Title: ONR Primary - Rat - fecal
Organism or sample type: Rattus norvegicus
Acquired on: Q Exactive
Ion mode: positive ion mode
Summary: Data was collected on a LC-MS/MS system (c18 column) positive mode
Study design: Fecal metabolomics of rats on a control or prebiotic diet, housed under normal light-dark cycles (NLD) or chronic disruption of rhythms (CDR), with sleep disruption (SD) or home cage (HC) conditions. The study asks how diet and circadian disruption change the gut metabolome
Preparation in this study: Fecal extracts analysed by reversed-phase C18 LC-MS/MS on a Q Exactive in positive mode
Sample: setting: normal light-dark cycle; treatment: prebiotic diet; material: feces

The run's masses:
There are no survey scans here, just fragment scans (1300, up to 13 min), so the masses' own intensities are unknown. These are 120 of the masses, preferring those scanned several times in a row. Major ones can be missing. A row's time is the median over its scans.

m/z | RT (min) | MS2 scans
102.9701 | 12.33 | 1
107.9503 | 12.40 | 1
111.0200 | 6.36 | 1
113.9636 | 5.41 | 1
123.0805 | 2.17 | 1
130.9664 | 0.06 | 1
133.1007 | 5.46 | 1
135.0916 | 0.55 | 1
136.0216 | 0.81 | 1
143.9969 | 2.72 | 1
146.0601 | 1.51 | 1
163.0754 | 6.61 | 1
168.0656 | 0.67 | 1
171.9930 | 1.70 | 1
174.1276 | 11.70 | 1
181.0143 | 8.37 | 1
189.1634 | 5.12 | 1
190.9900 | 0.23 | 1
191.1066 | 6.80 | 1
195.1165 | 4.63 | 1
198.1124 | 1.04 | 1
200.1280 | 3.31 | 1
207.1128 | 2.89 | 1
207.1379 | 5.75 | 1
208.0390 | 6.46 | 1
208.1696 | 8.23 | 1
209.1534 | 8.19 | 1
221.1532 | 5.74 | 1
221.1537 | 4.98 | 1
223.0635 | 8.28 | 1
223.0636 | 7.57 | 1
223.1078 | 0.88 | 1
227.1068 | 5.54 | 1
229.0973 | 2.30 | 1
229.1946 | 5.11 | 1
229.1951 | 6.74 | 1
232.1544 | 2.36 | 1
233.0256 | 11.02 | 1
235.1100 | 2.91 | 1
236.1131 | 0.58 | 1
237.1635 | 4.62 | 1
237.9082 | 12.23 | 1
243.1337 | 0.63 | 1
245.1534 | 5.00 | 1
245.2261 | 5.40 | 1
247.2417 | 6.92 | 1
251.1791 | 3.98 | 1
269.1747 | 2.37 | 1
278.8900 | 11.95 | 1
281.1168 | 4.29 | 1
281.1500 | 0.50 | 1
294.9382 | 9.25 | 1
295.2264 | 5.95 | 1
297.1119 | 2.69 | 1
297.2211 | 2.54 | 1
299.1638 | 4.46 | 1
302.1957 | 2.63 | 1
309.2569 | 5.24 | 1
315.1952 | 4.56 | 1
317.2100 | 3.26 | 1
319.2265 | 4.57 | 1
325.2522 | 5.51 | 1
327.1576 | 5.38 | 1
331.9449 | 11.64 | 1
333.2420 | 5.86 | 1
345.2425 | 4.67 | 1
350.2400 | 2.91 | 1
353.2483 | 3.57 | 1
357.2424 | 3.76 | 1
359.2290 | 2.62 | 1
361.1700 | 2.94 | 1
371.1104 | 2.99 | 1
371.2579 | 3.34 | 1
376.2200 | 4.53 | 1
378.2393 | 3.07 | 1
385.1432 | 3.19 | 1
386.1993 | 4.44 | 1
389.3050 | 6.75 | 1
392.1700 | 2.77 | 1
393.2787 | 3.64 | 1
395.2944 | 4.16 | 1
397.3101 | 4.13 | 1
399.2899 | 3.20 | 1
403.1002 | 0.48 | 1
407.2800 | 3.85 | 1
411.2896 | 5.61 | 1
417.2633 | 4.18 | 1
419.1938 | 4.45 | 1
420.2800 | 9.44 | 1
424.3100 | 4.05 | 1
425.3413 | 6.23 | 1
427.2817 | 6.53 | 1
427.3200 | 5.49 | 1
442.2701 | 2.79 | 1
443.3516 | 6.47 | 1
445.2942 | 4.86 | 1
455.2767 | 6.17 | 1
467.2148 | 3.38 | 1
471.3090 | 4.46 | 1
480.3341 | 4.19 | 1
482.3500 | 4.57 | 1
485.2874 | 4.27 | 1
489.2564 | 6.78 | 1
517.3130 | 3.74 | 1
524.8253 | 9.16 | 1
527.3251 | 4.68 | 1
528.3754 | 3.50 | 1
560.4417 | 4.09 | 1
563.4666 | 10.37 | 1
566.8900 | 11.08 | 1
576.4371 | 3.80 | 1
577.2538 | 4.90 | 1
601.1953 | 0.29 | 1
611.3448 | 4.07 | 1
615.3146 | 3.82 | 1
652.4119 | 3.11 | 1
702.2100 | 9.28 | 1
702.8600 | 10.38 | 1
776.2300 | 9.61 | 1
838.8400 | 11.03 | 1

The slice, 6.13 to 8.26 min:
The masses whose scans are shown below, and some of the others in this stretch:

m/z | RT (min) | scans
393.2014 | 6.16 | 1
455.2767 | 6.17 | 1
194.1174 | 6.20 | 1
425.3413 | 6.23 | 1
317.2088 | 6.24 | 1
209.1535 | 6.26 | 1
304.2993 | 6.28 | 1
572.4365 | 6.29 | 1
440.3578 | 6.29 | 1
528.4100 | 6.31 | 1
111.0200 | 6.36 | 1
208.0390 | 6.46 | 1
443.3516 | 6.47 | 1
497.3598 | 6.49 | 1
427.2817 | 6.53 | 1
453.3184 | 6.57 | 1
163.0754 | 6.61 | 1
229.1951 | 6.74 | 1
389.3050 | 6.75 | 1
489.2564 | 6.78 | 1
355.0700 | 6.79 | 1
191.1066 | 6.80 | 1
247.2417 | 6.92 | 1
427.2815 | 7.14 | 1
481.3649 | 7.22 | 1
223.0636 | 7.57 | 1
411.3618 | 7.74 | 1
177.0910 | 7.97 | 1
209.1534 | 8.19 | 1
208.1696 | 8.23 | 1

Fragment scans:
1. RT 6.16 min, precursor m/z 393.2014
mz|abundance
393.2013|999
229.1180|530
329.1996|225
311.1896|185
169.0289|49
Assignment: Best ion formula, uncertain: C20H29N2O6+. A better scan would help confirm this.
Assigned peaks:
- 229.1180 C10H17N2O4+
- 393.2013 precursor

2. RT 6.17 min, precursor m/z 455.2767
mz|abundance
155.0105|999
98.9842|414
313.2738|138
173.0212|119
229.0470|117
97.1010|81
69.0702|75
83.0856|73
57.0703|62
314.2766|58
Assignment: Tentatively the lipid LPG O-15:1 (C21H43O8P, [M+H]+).
Assigned peaks:
- 57.0703 C4H9+
- 69.0702 C5H9+
- 83.0856 C6H11+
- 97.1010 C7H13+
- 98.9842 H4O4P+
- 155.0105 C3H8O5P+
- 173.0212 C3H10O6P+
- 229.0470 C6H14O7P+
- 313.2738 C19H37O3+

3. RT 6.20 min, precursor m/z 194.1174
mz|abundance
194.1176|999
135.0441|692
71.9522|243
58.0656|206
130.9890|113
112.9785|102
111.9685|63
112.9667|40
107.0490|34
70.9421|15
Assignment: Ion C11H16NO2+, likely [M]+ of C11H16NO2; structure open.
Structure candidates for C11H16NO2 [M]+, most likely first:
- 0.48 (4-carboxyphenyl)methyl-trimethylazanium, C[N+](C)(C)Cc1ccc(C(=O)O)cc1
- 0.03 (3-carboxyphenyl)methyl-trimethylazanium, C[N+](C)(C)Cc1cccc(C(=O)O)c1
- 0.49 other
Assigned peaks:
- 58.0656 C3H8N+
- 107.0490 C7H7O+ (C4H9NO lost)
- 135.0441 C8H7O2+ (C3H9N lost)
- 194.1176 precursor

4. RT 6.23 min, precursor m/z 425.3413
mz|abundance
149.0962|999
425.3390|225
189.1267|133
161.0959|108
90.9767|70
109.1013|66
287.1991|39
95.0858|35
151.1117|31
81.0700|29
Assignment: Ion C29H45O2+, likely [M+H]+ of C29H44O2; structure open. Class: Prenol lipids.
Structure candidates for C29H44O2 [M+H]+, most likely first:
- 0.50 alpha-Tocotrienol, CC(C)=CCCC(C)=CCCC(C)=CCCC1(C)CCc2c(C)c(O)c(C)c(C)c2O1
- 0.04 CC(=CCCC(C)=CCCC(C)=CCCC1(C)CCc2c(C)cc(C)c(C)c2O1)CO (in silico)
- 0.46 other
Assigned peaks:
- 109.1013 C8H13+
- 149.0962 C10H13O+
- 161.0959 C11H13O+
- 189.1267 C13H17O+
- 425.3390 precursor

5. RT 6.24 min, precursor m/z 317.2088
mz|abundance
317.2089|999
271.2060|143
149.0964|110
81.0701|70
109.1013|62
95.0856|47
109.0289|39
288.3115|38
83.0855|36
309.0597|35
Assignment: The ion is C18H30NaO3+. Another ion of the same compound would help confirm this.
Assigned peaks:
- 81.0701 C6H9+
- 83.0855 C6H11+
- 95.0856 C7H11+
- 109.0289 C6H5O2+
- 109.1013 C8H13+
- 149.0964 C10H13O+
- 317.2089 precursor

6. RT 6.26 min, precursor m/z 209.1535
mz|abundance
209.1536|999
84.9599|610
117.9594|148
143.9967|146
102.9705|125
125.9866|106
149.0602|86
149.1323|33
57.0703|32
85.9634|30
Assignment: The ion is C13H21O2+. A better scan would help confirm this. Much of the strong signal is not assigned to this ion.

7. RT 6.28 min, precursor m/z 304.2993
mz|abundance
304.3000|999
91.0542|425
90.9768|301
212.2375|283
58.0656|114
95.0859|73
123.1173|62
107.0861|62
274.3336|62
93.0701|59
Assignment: [M]+ of C21H38N; probably Benzododecinium, CCCCCCCCCCCC[N+](C)(C)Cc1ccccc1 or a near isomer.
Assigned peaks:
- 58.0656 C3H8N+
- 91.0542 C7H7+
- 93.0701 C7H9+
- 95.0859 C7H11+
- 107.0861 C8H11+
- 123.1173 C9H15+
- 212.2375 C14H30N+ (C7H8 lost)
- 304.3000 precursor

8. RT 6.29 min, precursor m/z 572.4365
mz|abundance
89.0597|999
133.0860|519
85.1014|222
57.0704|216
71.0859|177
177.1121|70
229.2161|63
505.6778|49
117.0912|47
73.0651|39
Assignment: Tentatively CCCCCCCCCCOCCOCCOCCOCCOCCOCCOCCOCCOCCO or a related isomer (C28H58O10, [M+NH4]+). Class: Organooxygen compounds.
Assigned peaks:
- 57.0704 C4H9+
- 71.0859 C5H11+
- 85.1014 C6H13+
- 89.0597 C4H9O2+
- 117.0912 C6H13O2+
- 133.0860 C6H13O3+
- 177.1121 C8H17O4+
- 229.2161 C14H29O2+

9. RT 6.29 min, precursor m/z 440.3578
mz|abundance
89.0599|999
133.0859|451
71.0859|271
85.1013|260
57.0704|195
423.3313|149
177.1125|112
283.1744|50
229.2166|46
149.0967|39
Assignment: Tentatively CCCCCCCCCCOCCOCCOCCOCCOCCOCCO or a related isomer (C22H46O7, [M+NH4]+).
Assigned peaks:
- 57.0704 C4H9+
- 71.0859 C5H11+
- 85.1013 C6H13+
- 89.0599 C4H9O2+
- 133.0859 C6H13O3+
- 177.1125 C8H17O4+
- 229.2166 C14H29O2+
- 283.1744 C12H27O7+
- 423.3313 C22H47O7+ (NH3 lost)

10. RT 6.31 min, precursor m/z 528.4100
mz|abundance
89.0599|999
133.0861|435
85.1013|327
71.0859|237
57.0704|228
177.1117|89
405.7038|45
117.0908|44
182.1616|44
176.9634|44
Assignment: Tentatively CCCCCCCCCCOCCOCCOCCOCCOCCOCCOCCOCCO or a related isomer (C26H54O9, [M+NH4]+).
Assigned peaks:
- 57.0704 C4H9+
- 71.0859 C5H11+
- 85.1013 C6H13+
- 89.0599 C4H9O2+
- 117.0908 C6H13O2+
- 133.0861 C6H13O3+
- 177.1117 C8H17O4+

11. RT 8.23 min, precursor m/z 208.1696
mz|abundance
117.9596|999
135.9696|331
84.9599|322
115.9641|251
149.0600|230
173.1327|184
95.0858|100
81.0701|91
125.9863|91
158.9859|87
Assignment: The ion is C13H22NO+. Another ion of the same compound would help confirm this. Much of the strong signal is not assigned to this ion.

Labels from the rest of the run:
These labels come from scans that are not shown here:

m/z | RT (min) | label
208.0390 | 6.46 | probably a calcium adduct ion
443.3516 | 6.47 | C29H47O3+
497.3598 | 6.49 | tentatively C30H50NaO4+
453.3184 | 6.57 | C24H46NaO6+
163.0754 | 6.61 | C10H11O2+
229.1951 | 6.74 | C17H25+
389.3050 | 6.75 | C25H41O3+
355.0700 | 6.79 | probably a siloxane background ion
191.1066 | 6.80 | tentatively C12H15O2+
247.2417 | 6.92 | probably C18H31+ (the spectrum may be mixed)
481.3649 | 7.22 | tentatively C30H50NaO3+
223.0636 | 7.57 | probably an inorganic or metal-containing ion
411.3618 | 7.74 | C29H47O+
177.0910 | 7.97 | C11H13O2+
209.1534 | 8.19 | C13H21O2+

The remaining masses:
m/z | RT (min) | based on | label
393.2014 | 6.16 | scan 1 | tentatively C20H29N2O6+
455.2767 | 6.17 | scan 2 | tentatively LPG O-15:1, C21H43O8P [M+H]+
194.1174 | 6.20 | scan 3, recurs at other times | probably C11H16NO2 [M]+ (perhaps background, or a peak's tail)
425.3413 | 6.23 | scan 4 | probably C29H44O2 [M+H]+
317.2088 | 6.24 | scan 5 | probably C18H30NaO3+
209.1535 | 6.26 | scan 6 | probably C13H21O2+ (the spectrum may be mixed)
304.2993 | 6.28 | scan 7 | likely Benzododecinium or an isomer, C21H38N [M]+, usually a lab contaminant
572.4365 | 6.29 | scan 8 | tentatively CCCCCCCCCCOCCOCCOCCOCCOCCOCCOCCOCCOCCO or an isomer, C28H58O10 [M+NH4]+, usually a lab contaminant
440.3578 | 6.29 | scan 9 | tentatively CCCCCCCCCCOCCOCCOCCOCCOCCOCCO or an isomer, C22H46O7 [M+NH4]+, usually a lab contaminant
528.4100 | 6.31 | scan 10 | tentatively CCCCCCCCCCOCCOCCOCCOCCOCCOCCOCCOCCO or an isomer, C26H54O9 [M+NH4]+, usually a lab contaminant
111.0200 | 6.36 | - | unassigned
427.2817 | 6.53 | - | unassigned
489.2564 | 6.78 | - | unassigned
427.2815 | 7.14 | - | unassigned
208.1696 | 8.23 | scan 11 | probably C13H22NO+ (the spectrum may be mixed)